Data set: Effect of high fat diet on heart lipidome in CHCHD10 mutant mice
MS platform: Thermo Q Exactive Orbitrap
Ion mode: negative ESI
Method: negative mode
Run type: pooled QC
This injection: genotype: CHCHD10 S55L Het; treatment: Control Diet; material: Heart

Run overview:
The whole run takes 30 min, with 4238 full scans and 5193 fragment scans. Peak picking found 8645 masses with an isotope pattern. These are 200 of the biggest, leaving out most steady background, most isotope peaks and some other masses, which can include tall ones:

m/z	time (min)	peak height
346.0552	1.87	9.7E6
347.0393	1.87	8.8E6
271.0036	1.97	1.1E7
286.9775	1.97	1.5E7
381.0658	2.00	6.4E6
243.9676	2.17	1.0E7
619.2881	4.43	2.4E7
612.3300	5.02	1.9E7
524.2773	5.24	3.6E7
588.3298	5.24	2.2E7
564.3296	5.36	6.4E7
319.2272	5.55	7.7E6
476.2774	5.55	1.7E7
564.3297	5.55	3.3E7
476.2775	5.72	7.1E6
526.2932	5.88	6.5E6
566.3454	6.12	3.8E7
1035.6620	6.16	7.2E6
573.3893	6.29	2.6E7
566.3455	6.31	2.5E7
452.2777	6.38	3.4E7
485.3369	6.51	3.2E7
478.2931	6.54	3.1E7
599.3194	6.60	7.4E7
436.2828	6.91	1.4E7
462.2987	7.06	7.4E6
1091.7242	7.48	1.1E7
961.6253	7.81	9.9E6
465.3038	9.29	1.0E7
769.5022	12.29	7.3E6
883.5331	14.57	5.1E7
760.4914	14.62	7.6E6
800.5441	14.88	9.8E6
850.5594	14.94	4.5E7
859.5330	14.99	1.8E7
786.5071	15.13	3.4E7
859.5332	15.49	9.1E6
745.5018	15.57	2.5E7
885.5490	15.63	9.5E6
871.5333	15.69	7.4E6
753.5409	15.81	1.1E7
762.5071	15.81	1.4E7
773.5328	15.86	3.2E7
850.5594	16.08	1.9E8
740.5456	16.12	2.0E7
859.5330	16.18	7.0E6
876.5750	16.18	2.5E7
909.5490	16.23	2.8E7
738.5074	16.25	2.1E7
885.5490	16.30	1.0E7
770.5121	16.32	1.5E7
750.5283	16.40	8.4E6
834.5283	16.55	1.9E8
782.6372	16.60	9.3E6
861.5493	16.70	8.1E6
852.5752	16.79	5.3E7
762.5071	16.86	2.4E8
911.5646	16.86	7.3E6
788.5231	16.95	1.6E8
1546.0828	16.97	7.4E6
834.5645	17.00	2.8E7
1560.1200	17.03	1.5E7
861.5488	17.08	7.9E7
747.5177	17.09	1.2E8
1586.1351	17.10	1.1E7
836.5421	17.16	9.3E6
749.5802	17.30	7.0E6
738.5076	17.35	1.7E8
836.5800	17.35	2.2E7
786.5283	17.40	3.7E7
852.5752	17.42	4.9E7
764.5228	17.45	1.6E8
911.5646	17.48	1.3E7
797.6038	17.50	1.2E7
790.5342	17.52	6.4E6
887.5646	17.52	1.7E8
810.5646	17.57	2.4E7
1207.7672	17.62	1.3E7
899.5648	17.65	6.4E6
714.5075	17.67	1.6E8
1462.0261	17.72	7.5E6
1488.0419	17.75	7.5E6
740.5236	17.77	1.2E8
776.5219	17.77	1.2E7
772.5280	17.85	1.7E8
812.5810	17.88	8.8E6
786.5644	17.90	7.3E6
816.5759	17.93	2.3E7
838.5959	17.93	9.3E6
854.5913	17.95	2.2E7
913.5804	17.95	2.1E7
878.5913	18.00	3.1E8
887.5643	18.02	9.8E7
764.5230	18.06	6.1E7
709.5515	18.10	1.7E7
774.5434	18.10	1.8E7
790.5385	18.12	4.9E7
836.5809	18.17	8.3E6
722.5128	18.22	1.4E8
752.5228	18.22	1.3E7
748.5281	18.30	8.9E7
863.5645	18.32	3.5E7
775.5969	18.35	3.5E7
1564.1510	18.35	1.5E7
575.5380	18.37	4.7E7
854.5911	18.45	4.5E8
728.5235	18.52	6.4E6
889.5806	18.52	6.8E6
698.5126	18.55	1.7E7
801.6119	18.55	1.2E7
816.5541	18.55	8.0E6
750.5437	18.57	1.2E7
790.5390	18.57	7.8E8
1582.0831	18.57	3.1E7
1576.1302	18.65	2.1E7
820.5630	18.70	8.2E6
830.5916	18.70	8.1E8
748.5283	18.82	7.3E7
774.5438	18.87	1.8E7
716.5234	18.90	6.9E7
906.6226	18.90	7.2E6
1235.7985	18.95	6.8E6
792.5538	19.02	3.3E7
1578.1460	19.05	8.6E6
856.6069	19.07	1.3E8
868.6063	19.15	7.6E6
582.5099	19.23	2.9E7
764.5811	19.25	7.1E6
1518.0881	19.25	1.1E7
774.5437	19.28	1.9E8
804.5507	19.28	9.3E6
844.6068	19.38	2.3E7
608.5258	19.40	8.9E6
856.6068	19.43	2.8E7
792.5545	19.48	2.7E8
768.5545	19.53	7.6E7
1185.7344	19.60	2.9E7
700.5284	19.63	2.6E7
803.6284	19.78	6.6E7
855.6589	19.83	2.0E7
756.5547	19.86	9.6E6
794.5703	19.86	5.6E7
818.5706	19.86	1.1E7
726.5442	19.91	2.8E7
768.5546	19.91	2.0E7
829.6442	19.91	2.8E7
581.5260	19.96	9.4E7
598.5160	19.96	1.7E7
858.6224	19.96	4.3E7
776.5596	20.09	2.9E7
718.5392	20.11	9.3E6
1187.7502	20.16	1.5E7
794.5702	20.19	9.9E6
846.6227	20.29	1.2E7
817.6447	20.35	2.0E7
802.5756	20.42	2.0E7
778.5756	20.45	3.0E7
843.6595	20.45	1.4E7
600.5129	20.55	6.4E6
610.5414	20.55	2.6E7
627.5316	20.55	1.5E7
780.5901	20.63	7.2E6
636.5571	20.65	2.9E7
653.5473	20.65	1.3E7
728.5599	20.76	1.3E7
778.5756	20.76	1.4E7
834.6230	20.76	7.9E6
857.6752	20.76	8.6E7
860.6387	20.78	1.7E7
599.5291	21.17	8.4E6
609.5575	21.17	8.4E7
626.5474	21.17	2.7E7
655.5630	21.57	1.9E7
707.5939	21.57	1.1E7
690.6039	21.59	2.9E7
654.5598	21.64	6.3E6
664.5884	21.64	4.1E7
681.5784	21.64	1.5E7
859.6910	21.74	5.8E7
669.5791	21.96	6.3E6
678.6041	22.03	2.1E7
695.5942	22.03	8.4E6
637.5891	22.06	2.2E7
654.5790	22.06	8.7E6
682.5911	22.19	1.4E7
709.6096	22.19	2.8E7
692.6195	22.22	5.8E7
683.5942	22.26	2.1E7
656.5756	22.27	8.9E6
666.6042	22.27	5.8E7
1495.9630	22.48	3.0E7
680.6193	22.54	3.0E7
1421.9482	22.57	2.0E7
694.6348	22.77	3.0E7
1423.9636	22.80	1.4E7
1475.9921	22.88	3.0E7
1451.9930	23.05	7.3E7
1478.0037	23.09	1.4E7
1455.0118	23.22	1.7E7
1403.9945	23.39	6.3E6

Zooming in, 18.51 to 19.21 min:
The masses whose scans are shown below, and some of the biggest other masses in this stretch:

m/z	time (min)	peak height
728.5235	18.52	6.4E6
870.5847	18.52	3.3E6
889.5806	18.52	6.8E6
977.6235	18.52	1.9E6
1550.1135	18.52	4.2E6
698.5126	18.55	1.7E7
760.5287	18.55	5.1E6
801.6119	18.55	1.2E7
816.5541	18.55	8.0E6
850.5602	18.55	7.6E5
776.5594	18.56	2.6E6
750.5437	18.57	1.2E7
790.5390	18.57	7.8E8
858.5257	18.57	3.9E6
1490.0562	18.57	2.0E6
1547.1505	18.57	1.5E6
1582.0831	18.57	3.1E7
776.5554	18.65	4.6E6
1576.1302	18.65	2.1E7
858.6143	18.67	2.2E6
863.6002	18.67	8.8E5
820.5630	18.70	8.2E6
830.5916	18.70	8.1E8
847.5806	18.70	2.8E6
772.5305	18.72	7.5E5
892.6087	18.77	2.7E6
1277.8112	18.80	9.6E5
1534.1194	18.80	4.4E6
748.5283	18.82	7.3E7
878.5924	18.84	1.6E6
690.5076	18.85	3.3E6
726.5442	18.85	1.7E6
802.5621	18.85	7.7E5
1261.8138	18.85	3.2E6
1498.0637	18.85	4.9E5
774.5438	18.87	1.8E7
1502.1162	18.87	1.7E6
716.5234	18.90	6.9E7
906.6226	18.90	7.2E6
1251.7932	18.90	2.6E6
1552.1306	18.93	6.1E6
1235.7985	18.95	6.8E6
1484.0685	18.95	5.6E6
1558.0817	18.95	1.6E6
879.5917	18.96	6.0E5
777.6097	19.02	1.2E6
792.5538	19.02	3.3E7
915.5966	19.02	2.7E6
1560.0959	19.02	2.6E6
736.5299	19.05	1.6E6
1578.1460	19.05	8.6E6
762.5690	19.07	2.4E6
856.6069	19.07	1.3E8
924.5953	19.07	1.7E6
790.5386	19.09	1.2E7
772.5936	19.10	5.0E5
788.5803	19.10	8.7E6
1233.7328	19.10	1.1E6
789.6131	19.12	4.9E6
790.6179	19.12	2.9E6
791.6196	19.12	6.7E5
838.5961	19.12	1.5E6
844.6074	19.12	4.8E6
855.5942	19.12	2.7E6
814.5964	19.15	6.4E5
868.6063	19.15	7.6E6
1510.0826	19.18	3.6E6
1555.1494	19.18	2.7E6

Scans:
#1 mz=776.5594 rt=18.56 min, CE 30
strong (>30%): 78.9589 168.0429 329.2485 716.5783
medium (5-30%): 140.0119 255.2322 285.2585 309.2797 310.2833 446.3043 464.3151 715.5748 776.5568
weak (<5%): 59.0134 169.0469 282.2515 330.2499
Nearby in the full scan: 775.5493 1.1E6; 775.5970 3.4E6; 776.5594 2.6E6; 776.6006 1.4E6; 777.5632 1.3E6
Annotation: Tentative composition C45H79NO7P-. This spectrum alone may not be enough to confirm it.

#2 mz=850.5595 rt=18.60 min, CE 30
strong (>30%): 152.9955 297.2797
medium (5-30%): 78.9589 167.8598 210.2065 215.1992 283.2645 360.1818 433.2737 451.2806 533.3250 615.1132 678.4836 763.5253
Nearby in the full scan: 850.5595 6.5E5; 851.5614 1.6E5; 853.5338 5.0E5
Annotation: Likely formula C47H82NO10P ([M-H]-, ion C47H81NO10P-). Likely class: Glycerophospholipids.

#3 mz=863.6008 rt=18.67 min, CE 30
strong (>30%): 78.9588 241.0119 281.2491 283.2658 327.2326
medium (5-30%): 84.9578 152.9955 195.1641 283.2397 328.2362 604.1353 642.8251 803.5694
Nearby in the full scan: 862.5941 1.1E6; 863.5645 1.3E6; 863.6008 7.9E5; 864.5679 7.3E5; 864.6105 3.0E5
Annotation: Ion formula C49H85NO9P-; adduct and structure open. Likely class: Glycerophospholipids. The selected precursor is its M+1 isotope peak. The spectrum may be mixed.

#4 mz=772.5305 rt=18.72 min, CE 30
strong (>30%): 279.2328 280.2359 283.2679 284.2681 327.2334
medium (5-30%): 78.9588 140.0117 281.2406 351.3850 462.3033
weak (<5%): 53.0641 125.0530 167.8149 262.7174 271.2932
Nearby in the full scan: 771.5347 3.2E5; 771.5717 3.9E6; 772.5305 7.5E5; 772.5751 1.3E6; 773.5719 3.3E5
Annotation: Likely the lipid PE O-40:8 (C45H76NO7P, [M-H]-). The spectrum may be mixed.

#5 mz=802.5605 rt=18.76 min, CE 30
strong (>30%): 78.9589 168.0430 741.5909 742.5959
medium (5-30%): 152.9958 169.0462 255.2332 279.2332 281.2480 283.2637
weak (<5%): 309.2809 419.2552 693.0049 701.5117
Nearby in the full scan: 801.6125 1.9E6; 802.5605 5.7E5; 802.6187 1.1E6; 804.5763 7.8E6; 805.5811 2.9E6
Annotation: Tentative composition C43H81NO10P-. Likely class: Glycerophospholipids. The spectrum may be mixed.

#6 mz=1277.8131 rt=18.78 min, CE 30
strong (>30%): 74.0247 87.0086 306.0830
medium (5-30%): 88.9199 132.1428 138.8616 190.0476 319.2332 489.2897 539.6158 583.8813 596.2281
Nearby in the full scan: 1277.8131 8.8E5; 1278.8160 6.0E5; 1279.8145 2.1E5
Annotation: No confident match or formula.

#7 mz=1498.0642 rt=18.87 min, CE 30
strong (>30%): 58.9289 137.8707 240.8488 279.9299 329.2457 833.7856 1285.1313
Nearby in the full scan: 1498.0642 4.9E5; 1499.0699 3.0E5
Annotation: Ion formula C86H151N2O14P2-; adduct and structure open. This ion alone may not settle the call.

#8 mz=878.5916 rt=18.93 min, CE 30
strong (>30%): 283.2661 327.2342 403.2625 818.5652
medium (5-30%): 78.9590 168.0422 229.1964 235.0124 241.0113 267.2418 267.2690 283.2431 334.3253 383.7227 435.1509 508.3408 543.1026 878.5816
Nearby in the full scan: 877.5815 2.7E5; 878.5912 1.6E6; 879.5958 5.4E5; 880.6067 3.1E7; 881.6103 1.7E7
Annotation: Ion formula C49H85NO10P-; adduct and structure open.

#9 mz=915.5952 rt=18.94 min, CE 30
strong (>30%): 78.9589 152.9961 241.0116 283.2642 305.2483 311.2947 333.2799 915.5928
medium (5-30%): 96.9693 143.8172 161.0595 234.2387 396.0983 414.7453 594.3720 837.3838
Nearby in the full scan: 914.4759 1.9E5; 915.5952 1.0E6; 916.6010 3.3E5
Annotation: PI 40:3, C49H89O13P, [M-H]-; phosphatidylinositol by its class-specific fragments. Sum composition; the individual chains are not resolved.

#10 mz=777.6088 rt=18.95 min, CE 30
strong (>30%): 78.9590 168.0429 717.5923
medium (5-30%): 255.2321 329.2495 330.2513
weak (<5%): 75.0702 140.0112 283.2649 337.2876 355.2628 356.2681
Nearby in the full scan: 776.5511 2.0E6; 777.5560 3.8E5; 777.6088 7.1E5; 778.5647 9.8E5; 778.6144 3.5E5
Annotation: Fragments are those of a sphingomyelin. Mass fits SM 36:0;O2, C41H85N2O6P, as [M+HCOO]-. Sum composition; the individual chains are not resolved.

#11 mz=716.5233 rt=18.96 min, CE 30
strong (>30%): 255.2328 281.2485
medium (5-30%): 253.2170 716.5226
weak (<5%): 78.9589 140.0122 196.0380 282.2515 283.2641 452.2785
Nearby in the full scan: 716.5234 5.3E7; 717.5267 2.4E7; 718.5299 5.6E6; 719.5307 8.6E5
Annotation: Lipid: PE 16:0_18:1 (C39H76NO8P, [M-H]-).

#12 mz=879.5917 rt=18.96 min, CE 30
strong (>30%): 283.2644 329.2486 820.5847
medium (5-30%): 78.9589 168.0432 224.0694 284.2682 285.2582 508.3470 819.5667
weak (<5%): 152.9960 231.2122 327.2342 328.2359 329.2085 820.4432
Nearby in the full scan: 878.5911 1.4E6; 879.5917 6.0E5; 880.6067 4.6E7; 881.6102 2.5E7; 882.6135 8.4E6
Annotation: Likely the lipid PC 40:6 (C48H84NO8P, [M+HCOO]-). The selected precursor is its M+1 isotope peak.

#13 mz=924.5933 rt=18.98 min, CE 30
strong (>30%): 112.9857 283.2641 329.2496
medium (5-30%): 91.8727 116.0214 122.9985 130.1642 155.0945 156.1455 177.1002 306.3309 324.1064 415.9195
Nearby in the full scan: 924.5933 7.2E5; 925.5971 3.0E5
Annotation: Ion formula C48H88NNaO12P-; adduct and structure open. This ion alone may not settle the call.

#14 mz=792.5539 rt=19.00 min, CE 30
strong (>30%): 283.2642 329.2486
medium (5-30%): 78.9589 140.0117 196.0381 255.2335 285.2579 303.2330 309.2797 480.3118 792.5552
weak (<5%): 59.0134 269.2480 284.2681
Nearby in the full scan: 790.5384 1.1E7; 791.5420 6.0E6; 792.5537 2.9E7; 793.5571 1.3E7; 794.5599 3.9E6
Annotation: Level 3: PE 18:0_22:5 | C45H80NO8P | [M-H]-. Double-bond positions are not determined.

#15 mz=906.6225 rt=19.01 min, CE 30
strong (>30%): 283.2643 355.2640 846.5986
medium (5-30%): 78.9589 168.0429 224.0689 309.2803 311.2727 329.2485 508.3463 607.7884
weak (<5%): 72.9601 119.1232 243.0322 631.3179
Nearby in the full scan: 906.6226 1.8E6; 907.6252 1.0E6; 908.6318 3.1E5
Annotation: [M+HCOO]- of PC 18:0_24:6, C50H88NO8P (rule-based lipid annotation). Double-bond positions are not determined.

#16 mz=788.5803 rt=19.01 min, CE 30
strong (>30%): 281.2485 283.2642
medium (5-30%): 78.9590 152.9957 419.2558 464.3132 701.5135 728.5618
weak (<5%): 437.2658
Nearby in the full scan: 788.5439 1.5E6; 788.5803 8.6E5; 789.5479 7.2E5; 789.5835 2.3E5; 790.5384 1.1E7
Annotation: Tentative composition C43H83NO9P-. Likely class: Glycerophospholipids. The spectrum may be mixed.

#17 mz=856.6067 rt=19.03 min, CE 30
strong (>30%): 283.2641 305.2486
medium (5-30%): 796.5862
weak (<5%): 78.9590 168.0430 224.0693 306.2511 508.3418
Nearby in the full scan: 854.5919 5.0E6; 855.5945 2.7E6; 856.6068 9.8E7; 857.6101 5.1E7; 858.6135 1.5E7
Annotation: The fragments point to phosphatidylcholine: PC 18:0_20:3, C46H86NO8P, [M+HCOO]-. Chain lengths come from the fragments; sn-positions and double-bond positions are open.

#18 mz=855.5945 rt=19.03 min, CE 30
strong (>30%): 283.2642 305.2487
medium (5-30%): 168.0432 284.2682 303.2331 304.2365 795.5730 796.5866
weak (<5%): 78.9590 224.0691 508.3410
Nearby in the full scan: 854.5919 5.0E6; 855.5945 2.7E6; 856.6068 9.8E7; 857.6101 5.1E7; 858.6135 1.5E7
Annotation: [M+HCOO]- of PC 38:4, C46H84NO8P. The selected precursor is its M+1 isotope peak.

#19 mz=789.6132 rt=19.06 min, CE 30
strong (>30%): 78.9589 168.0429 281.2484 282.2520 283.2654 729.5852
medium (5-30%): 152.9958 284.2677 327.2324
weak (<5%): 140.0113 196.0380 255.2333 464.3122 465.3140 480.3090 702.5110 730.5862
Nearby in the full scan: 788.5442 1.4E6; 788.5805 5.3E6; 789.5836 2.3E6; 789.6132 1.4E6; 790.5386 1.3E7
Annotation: Likely the lipid SM 36:1;O2 (C41H83N2O6P, [M+CH3COO]-). The spectrum may be mixed.

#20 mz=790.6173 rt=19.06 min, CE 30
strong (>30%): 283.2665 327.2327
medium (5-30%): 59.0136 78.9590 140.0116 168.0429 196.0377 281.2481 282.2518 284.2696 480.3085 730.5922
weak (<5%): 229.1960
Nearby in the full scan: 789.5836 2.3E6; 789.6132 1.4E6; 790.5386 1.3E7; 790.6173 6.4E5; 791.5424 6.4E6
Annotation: Tentative composition C43H86N2O8P-. The selected precursor is its M+1 isotope peak. The spectrum may be mixed.

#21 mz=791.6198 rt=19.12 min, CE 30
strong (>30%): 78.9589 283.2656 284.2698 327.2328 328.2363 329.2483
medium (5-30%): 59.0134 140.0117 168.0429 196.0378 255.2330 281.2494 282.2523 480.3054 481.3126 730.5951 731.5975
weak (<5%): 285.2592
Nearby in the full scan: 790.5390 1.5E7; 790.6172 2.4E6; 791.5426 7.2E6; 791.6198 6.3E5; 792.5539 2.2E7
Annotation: Tentative composition C43H86N2O8P-. The selected precursor is its M+2 isotope peak. The spectrum may be mixed.

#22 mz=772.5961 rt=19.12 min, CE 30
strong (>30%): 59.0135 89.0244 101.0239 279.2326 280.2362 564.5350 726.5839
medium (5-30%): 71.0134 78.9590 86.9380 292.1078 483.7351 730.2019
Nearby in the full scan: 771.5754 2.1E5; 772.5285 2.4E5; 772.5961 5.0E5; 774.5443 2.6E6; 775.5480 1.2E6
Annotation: Tentative composition C43H82NO10-.

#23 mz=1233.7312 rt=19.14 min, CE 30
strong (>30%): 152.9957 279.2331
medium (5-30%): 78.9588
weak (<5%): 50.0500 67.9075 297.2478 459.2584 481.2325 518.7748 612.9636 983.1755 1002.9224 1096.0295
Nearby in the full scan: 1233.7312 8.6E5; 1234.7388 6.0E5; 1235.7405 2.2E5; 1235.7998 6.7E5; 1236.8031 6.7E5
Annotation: Likely formula C67H112O16P2 ([M-H]-, ion C67H111O16P2-). Likely class: Glycerophospholipids. This scan alone may not settle the call.
Chance of each structure for C67H112O16P2 [M-H]-: CCC=CCC=CCC=CCC=CCC=CCC=CCCC(=O)OCC(O)COP(=O)(O)OCC(O)COP(=O)(O)OCC(COC(=O)CCCCCCCC=CCC=CCCCCC)OC(=O)CCCCCCCC=CCC=CCCCCC 13%; none of these 87%

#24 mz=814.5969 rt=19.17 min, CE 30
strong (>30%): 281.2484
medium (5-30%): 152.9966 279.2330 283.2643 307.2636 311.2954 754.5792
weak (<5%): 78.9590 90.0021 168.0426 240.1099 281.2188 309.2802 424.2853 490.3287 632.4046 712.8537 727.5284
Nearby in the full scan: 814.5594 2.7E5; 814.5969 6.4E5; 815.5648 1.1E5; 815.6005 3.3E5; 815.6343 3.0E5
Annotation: Likely formula C44H84NO7P ([M+HCOO]-, ion C45H85NO9P-). Likely class: Glycerophospholipids.

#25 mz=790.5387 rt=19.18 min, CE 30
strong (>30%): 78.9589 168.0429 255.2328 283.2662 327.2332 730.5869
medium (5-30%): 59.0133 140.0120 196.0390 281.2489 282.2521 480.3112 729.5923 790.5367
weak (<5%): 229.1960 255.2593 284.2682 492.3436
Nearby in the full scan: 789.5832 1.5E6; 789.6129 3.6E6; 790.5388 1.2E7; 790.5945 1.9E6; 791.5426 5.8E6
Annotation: Ion formula C45H77NO8P-; adduct and structure open. Likely class: Glycerophospholipids.

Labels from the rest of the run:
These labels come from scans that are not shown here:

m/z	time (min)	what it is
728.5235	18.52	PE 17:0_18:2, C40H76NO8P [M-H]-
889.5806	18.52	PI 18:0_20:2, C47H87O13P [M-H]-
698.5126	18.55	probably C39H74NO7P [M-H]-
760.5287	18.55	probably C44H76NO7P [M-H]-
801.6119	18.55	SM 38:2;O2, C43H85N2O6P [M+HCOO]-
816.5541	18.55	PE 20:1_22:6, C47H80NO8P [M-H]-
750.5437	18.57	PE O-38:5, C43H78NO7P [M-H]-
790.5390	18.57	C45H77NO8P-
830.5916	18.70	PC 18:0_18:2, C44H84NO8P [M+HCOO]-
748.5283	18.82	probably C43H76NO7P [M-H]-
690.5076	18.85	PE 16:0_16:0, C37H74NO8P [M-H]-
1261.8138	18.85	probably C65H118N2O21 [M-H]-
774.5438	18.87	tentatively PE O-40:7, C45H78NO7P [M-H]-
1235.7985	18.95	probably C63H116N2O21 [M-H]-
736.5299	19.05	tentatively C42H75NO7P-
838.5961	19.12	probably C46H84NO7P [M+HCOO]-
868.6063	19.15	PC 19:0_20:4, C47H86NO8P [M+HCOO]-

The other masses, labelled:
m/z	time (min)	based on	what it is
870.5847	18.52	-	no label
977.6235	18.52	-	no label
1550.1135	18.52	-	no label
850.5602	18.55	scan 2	probably C47H82NO10P [M-H]-
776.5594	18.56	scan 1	tentatively C45H79NO7P-
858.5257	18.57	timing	probably [M-H+HCOONa]- of the molecule that gives 790.5390 (C45H78NO8P)
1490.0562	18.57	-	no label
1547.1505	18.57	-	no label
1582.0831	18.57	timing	probably [2M-H]- of the molecule that gives 790.5390 (C45H78NO8P)
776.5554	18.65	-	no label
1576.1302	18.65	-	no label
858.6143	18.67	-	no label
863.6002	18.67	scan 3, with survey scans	probably an isotope peak of 862.5925
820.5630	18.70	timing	probably [M+Cl]- of the molecule that gives 830.5916 (PC 18:0_18:2)
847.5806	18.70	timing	probably [M+NO3]- of the molecule that gives 830.5916 (PC 18:0_18:2)
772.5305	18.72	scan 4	likely PE O-40:8, C45H76NO7P [M-H]- (the spectrum may be mixed)
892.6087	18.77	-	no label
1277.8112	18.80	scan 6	no label
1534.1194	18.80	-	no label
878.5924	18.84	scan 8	probably C49H85NO10P-
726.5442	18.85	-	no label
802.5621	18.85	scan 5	tentatively C43H81NO10P- (the spectrum may be mixed)
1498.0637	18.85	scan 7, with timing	probably [2M-H]- of the molecule that gives 748.5283 (C43H76NO7P)
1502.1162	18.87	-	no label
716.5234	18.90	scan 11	PE 16:0_18:1, C39H76NO8P [M-H]-
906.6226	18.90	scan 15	PC 18:0_24:6, C50H88NO8P [M+HCOO]-
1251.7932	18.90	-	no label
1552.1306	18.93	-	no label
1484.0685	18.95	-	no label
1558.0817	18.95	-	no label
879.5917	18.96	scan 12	perhaps an isotope peak of C49H85NO10P-
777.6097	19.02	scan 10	SM 36:0;O2, C41H85N2O6P [M+HCOO]-
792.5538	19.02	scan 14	PE 18:0_22:5, C45H80NO8P [M-H]-
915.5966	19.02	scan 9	PI 40:3, C49H89O13P [M-H]-
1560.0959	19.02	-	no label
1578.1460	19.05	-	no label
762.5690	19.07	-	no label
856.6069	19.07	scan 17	PC 18:0_20:3, C46H86NO8P [M+HCOO]-
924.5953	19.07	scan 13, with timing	probably [M+HCOO+HCOONa]- of the molecule that gives 856.6069 (PC 18:0_20:3)
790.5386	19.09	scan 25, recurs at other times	C45H77NO8P- (perhaps background, or a peak's tail)
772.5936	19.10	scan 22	tentatively C43H82NO10-
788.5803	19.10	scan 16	tentatively C43H83NO9P- (the spectrum may be mixed)
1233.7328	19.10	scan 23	probably C67H112O16P2 [M-H]-
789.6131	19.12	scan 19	likely SM 36:1;O2, C41H83N2O6P [M+CH3COO]- (the spectrum may be mixed)
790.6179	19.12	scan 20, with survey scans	probably an isotope peak of 789.6131
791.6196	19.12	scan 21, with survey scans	probably an isotope peak of 789.6131
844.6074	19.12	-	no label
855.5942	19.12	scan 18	perhaps an isotope peak of C47H85NO10P-
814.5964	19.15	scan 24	probably C44H84NO7P [M+HCOO]-
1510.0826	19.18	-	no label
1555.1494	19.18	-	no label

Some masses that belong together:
- At 18.57 min, 3 masses probably come from one molecule, C45H78NO8P: 790.5390 [M-H]-, 858.5257 [M-H+HCOONa]- and 1582.0831 [2M-H]-.
- At 18.70 min, 3 masses probably come from one molecule, PC 18:0_18:2 (C44H84NO8P): 830.5916 [M+HCOO]-, 820.5630 [M+Cl]- and 847.5806 [M+NO3]-.
- At 18.82 min, 2 masses probably come from one molecule, C43H76NO7P: 748.5283 [M-H]- and 1498.0637 [2M-H]-.
- At 19.07 min, 2 masses probably come from one molecule, PC 18:0_20:3 (C46H86NO8P): 856.6069 [M+HCOO]- and 924.5953 [M+HCOO+HCOONa]-.